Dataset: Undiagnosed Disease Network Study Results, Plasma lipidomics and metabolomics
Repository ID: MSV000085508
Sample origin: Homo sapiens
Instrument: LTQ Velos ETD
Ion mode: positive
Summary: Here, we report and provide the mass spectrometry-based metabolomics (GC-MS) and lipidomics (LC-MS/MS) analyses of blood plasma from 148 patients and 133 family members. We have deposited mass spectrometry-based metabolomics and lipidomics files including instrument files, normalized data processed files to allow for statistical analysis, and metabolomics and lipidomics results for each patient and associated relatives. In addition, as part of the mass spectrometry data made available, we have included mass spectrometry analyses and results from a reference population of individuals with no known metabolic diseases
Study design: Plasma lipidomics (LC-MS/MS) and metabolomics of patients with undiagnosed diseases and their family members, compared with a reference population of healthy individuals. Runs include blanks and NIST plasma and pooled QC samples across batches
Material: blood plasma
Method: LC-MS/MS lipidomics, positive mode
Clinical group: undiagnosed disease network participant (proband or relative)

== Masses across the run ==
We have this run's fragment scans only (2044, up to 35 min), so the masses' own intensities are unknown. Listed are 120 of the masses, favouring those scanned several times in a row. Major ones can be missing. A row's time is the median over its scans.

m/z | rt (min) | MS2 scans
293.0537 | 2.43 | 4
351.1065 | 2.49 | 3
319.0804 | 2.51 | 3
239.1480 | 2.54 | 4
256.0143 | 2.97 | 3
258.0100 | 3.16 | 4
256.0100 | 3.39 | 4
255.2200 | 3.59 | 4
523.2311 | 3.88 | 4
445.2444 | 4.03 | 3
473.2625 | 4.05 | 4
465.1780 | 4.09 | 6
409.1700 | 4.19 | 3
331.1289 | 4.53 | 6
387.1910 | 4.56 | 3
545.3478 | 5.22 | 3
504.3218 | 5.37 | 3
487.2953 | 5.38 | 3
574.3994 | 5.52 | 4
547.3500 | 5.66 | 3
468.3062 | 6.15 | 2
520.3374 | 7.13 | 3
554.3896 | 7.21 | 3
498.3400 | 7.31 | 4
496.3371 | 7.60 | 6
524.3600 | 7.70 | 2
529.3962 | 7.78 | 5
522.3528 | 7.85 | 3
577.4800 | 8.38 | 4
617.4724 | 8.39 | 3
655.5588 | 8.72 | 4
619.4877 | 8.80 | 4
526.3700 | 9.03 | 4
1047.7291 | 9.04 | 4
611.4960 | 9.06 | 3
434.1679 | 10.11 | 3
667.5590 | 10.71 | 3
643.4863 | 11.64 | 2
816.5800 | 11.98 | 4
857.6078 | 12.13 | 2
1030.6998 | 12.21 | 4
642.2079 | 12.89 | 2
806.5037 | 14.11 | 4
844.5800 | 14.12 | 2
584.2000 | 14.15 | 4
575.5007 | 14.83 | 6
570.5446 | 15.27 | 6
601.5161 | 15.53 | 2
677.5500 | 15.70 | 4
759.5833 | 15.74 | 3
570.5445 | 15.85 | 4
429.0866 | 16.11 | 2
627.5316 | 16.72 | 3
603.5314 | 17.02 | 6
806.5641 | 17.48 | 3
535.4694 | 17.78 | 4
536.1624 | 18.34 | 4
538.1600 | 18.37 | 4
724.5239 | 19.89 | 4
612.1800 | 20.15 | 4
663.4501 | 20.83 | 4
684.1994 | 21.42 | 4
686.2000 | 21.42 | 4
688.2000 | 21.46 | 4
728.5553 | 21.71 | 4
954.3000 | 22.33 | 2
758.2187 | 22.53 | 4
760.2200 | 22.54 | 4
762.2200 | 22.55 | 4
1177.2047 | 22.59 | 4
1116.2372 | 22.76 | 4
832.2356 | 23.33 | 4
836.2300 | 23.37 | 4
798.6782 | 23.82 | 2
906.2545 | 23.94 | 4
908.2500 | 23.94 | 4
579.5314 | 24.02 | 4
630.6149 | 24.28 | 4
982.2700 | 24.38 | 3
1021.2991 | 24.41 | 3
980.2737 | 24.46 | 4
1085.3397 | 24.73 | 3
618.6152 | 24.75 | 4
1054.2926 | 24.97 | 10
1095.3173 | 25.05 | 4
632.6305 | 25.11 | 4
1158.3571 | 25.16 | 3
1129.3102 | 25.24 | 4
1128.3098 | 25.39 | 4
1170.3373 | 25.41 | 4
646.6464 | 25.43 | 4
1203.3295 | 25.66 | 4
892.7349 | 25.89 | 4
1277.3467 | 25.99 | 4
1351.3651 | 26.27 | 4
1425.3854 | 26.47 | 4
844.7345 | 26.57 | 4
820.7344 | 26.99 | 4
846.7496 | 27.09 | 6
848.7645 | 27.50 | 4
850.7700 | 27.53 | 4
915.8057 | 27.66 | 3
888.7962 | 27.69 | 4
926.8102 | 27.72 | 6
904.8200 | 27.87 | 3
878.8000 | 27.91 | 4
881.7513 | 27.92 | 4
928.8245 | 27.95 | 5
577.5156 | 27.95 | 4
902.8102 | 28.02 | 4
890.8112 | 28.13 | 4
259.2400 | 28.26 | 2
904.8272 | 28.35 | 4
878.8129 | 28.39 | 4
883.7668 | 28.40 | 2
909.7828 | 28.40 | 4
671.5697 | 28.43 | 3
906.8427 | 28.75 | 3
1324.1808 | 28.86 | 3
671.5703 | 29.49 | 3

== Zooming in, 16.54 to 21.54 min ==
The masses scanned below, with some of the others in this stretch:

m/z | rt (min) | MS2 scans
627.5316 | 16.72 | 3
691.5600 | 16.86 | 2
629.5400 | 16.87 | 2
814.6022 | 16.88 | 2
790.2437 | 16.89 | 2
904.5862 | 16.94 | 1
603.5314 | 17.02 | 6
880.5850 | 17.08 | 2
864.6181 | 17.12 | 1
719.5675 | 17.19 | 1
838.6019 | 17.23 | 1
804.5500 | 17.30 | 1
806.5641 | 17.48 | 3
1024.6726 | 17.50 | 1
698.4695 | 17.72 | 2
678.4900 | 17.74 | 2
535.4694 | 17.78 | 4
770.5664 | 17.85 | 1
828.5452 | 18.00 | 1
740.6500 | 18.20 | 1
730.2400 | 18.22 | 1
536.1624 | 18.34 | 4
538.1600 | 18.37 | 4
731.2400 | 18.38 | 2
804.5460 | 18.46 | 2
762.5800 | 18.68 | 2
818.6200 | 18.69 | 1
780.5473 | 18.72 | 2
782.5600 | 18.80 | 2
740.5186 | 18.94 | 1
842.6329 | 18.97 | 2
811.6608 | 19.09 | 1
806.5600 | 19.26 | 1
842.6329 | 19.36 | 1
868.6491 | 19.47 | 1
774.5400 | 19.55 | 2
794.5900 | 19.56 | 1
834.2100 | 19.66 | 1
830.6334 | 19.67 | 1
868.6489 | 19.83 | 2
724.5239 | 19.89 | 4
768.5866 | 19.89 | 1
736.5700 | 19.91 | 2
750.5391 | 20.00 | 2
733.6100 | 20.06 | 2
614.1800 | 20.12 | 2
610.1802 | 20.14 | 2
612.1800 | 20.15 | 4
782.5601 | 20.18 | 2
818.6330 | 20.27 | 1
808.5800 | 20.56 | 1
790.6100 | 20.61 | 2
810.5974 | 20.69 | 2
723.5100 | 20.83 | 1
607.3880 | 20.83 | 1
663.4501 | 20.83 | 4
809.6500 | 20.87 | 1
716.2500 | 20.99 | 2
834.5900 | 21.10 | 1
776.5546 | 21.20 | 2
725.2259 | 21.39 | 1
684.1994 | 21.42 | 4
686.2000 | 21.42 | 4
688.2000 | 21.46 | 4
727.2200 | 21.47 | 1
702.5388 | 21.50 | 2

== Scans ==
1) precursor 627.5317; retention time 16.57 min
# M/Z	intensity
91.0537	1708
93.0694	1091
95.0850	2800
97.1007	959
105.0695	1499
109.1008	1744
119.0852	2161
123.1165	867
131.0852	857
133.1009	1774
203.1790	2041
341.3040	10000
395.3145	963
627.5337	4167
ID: Tentative composition C41H71O4+.
Fragment ions: 91.0537 = C7H7+ | 93.0694 = C7H9+ | 95.0850 = C7H11+ | 97.1007 = C7H13+ | 105.0695 = C8H9+ | 109.1008 = C8H13+ | 119.0852 = C9H11+ | 123.1165 = C9H15+ | 131.0852 = C10H11+ | 133.1009 = C10H13+ | 203.1790 = C15H23+ | 341.3040 = C21H41O3+ | 395.3145 = C24H43O4+ | 627.5337 = C41H71O4+ precursor

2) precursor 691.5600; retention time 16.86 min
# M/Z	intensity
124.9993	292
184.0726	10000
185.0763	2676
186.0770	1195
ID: Reads as inorganic or metal-containing ion. This scan alone may not settle the call.

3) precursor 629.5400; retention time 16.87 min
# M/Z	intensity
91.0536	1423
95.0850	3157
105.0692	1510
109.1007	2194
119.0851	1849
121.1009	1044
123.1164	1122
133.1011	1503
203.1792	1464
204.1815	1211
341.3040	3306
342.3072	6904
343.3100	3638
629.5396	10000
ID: Fragments with one fitting formula: 133.1011 C10H13+, 123.1164 C9H15+, 121.1009 C9H13+, 119.0851 C9H11+, 109.1007 C8H13+, 105.0692 C8H9+, 95.0850 C7H11+, 91.0536 C7H7+. Commonly read as 91.0536 (benzyl or tropylium), though other structures fit. No formula scored well. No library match.

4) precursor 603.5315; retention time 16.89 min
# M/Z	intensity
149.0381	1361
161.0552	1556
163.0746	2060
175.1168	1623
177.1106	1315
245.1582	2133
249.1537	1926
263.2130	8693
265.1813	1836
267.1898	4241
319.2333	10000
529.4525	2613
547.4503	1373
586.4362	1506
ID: Composition C39H71O4+; not identified further. This scan alone may not settle the call. Some main peaks are unassigned, so the spectrum may be mixed.

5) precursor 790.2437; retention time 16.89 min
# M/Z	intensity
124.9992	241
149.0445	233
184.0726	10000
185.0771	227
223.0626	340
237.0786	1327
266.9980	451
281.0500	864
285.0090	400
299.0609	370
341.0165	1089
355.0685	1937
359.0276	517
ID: Reads as siloxane background ion.

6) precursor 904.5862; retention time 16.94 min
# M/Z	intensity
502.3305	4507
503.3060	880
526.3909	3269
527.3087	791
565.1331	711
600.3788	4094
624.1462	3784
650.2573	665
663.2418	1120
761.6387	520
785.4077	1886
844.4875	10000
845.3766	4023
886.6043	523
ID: Tentative composition C47H87NO13P+. This scan alone may not settle the call.

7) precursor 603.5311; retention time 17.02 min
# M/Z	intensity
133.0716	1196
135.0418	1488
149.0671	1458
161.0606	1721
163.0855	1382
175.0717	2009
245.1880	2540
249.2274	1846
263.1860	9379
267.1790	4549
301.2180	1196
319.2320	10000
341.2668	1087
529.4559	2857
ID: Tentative composition C39H71O4+. Some main peaks are unassigned, so the spectrum may be mixed.

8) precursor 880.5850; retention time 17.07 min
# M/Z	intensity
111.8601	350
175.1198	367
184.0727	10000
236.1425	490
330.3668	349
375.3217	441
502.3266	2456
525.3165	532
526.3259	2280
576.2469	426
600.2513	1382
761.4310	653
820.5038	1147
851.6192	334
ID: Tentative composition C45H87NO13P+. This scan alone may not settle the call.
Fragment ions: 184.0727 = C5H15NO4P+ | 236.1425 = C17H18N+ | 502.3266 = C26H49NO6P+ | 525.3165 = C25H50O9P+ | 820.5038 = C42H77O13P+•

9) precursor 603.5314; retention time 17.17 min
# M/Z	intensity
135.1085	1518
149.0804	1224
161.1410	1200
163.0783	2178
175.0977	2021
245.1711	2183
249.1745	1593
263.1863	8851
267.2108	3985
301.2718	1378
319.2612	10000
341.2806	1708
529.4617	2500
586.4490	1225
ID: Tentative composition C39H71O4+.

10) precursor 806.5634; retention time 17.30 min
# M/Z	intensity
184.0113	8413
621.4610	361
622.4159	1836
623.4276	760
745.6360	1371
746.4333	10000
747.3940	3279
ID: Tentative composition C46H81NO8P+. This scan alone may not settle the call. Some main peaks are unassigned, so the spectrum may be mixed.

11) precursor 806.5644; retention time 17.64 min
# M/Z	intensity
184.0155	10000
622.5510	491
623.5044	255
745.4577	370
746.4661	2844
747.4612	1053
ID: C46H81NO8P+; most likely C46H80NO8P as [M+H]+. No structure assigned. Class: Glycerophospholipids.
Fragment ions: 184.0155 = C7H7NO3P+

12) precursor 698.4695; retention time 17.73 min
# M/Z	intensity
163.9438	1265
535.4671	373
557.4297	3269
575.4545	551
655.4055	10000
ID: Composition C36H70NNaO8P+; not identified further. This scan alone may not settle the call. Some main peaks are unassigned, so the spectrum may be mixed.

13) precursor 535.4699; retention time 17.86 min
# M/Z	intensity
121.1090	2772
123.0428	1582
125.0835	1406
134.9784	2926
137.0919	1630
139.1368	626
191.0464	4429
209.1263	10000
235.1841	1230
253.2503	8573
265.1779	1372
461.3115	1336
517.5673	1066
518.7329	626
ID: Composition C34H63O4+; not identified further. This scan alone may not settle the call.

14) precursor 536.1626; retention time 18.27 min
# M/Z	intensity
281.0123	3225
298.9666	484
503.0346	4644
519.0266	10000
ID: Reads as siloxane background ion. This scan alone may not settle the call.

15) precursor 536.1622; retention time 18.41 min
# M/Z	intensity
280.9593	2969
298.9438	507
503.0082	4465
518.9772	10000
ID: Reads as siloxane background ion. This scan alone may not settle the call.

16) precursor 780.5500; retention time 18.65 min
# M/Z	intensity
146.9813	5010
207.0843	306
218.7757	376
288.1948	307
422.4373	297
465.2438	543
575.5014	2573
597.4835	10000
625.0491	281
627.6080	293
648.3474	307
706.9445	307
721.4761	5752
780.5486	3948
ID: C42H80NNaO8P+; most likely C42H80NO8P as [M+Na]+. No structure assigned. Class: Glycerophospholipids.
Fragment ions: 146.9813 = C2H5NaO4P+ | 721.4761 = C39H71NaO8P+ (C3H9N lost) | 780.5486 = C42H80NNaO8P+ precursor

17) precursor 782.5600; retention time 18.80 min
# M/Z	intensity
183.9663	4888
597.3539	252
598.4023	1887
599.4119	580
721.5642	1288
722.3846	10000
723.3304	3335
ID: Tentative composition C42H82NNaO8P+. This scan alone may not settle the call. Some main peaks are unassigned, so the spectrum may be mixed.

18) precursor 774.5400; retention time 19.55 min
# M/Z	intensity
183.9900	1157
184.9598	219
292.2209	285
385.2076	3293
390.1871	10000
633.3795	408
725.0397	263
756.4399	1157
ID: Composition C45H77NO7P+; not identified further. This scan alone may not settle the call.

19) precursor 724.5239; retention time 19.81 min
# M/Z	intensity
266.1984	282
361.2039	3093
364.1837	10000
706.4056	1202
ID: Composition C41H75NO7P+; not identified further. This scan alone may not settle the call.

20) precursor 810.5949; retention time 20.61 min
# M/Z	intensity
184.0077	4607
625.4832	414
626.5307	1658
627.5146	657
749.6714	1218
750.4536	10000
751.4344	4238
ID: Tentative composition C46H85NO8P+. This scan alone may not settle the call. Some main peaks are unassigned, so the spectrum may be mixed.

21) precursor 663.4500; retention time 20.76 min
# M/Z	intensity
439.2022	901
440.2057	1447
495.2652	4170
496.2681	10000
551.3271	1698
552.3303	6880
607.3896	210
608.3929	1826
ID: Likely Tris(2,4-di-tert-butylphenyl)phosphate, CC(C)(C)c1ccc(OP(=O)(Oc2ccc(C(C)(C)C)cc2C(C)(C)C)Oc2ccc(C(C)(C)C)cc2C(C)(C)C)c(C(C)(C)C)c1 (C42H63O4P, [M+H]+). Some main peaks are unassigned, so the spectrum may be mixed.

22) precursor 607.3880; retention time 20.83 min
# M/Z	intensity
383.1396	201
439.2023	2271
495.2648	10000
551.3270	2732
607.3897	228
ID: C38H56O4P+; most likely C38H55O4P as [M+H]+. No structure assigned. Class: Organic phosphoric acids and derivatives.
Fragment ions: 439.2023 = C26H32O4P+ (C12H24 lost) | 495.2648 = C30H40O4P+ (C8H16 lost) | 551.3270 = C34H48O4P+ (C4H8 lost) | 607.3897 = C38H56O4P+ precursor
Chance of each structure for C38H55O4P [M+H]+: CC(C)(C)c1ccc(OP(=O)(Oc2ccc(C(C)(C)C)cc2C(C)(C)C)Oc2ccc(C(C)(C)C)cc2C(C)(C)C)cc1 (in silico) 16% | (2-tert-butylphenyl) bis(2,4-ditert-butylphenyl) phosphate, CC(C)(C)c1ccc(OP(=O)(Oc2ccccc2C(C)(C)C)Oc2ccc(C(C)(C)C)cc2C(C)(C)C)c(C(C)(C)C)c1 4% | none of these 80%

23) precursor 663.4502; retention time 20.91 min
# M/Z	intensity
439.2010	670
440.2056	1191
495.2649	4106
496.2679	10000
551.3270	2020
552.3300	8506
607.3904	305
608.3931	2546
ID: Likely Tris(2,4-di-tert-butylphenyl)phosphate, CC(C)(C)c1ccc(OP(=O)(Oc2ccc(C(C)(C)C)cc2C(C)(C)C)Oc2ccc(C(C)(C)C)cc2C(C)(C)C)c(C(C)(C)C)c1 (C42H63O4P, [M+H]+). Some main peaks are unassigned, so the spectrum may be mixed.

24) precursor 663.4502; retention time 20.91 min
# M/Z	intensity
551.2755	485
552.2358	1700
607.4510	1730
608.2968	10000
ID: Composition C42H64O4P+; not identified further. This scan alone may not settle the call. Some main peaks are unassigned, so the spectrum may be mixed.

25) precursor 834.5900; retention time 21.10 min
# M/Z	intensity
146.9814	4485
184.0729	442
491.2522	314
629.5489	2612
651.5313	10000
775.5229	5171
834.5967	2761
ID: Tentative composition C46H86NNaO8P+. Class: Glycerophospholipids.
Fragment ions: 146.9814 = C2H5NaO4P+ | 629.5489 = C41H73O4+ | 775.5229 = C43H77NaO8P+ (C3H9N lost) | 834.5967 = C46H86NNaO8P+ precursor

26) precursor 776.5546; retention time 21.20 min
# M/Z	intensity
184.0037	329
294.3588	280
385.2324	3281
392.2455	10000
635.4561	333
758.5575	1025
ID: Composition C45H79NO7P+; not identified further. Class: Glycerophospholipids. This scan alone may not settle the call.
Fragment ions: 385.2324 = C17H38O7P+ | 392.2455 = C23H37O3P+•

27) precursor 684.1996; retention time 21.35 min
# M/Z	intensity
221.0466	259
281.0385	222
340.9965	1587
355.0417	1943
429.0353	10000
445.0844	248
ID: Reads as siloxane background ion. This scan alone may not settle the call.

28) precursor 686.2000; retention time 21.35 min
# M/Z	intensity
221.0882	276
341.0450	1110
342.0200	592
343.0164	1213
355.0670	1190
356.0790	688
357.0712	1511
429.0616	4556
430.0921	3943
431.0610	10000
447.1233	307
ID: Reads as siloxane background ion. This scan alone may not settle the call.

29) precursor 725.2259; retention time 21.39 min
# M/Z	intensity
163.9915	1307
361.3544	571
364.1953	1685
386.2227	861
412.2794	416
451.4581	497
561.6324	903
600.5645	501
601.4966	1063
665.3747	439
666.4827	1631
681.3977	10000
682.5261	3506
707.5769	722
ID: Tentative composition C33H41O18+. This scan alone may not settle the call. Some main peaks are unassigned, so the spectrum may be mixed.

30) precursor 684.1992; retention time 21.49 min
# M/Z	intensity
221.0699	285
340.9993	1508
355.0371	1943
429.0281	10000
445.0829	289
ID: Reads as siloxane background ion. This scan alone may not settle the call.

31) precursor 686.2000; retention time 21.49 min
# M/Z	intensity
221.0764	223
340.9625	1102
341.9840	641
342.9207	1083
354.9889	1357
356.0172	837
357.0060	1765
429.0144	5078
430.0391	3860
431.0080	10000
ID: Reads as siloxane background ion. This scan alone may not settle the call.

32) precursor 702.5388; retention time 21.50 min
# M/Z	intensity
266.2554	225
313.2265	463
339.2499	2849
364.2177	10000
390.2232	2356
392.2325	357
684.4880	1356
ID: C39H77NO7P+; most likely C39H76NO7P as [M+H]+. No structure assigned. Class: Glycerophospholipids. This scan alone may not settle the call.

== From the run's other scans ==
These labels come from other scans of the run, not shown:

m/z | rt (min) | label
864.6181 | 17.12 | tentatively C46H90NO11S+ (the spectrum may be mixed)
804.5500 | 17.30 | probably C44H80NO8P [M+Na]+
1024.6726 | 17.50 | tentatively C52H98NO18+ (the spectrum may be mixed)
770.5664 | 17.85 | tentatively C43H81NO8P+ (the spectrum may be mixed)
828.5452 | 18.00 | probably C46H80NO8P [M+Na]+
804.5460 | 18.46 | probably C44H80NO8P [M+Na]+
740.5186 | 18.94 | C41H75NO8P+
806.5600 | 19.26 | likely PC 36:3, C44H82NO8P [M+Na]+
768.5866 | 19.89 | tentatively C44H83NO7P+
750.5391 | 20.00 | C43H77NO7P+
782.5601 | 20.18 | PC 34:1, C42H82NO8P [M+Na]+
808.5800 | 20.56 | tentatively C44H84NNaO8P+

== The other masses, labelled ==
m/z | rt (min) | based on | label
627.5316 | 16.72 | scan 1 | tentatively C41H71O4+
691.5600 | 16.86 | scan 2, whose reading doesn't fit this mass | unknown
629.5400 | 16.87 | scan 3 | unknown
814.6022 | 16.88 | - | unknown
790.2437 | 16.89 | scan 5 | probably a siloxane background ion
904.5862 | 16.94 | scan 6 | tentatively C47H87NO13P+
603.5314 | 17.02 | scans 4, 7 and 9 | probably C39H71O4+ (the spectrum may be mixed)
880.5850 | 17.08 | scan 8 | tentatively C45H87NO13P+
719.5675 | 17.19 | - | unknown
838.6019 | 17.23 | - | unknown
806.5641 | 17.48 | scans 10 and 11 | probably C46H80NO8P [M+H]+
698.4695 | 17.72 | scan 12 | probably C36H70NNaO8P+ (the spectrum may be mixed)
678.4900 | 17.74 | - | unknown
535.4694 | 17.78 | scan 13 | probably C34H63O4+
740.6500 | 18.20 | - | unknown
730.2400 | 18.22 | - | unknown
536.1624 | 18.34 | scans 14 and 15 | probably a siloxane background ion
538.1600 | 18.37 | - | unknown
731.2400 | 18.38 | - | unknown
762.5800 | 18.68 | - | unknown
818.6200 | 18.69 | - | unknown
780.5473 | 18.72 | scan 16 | probably C42H80NO8P [M+Na]+
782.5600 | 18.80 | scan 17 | tentatively C42H82NNaO8P+ (the spectrum may be mixed)
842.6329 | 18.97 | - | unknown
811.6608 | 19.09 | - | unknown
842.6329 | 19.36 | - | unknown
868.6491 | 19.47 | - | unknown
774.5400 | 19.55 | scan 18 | probably C45H77NO7P+
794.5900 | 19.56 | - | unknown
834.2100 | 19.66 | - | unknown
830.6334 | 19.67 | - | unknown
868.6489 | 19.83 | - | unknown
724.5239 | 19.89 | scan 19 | probably C41H75NO7P+
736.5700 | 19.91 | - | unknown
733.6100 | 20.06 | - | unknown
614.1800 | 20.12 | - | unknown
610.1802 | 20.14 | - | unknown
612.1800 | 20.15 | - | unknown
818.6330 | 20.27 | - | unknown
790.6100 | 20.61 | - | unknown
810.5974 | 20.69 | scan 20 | tentatively C46H85NO8P+ (the spectrum may be mixed)
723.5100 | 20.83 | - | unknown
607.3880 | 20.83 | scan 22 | probably C38H55O4P [M+H]+
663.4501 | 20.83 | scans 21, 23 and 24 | likely Tris(2,4-di-tert-butylphenyl)phosphate, C42H63O4P [M+H]+ (the spectrum may be mixed), usually a lab contaminant
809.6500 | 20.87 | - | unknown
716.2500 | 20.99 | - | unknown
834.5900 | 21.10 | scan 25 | tentatively C46H86NNaO8P+
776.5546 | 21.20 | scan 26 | probably C45H79NO7P+
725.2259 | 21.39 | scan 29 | tentatively C33H41O18+ (the spectrum may be mixed)
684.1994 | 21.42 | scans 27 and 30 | probably a siloxane background ion
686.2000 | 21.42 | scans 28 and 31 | probably a siloxane background ion
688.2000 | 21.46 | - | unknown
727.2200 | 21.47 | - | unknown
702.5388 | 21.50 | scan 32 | probably C39H76NO7P [M+H]+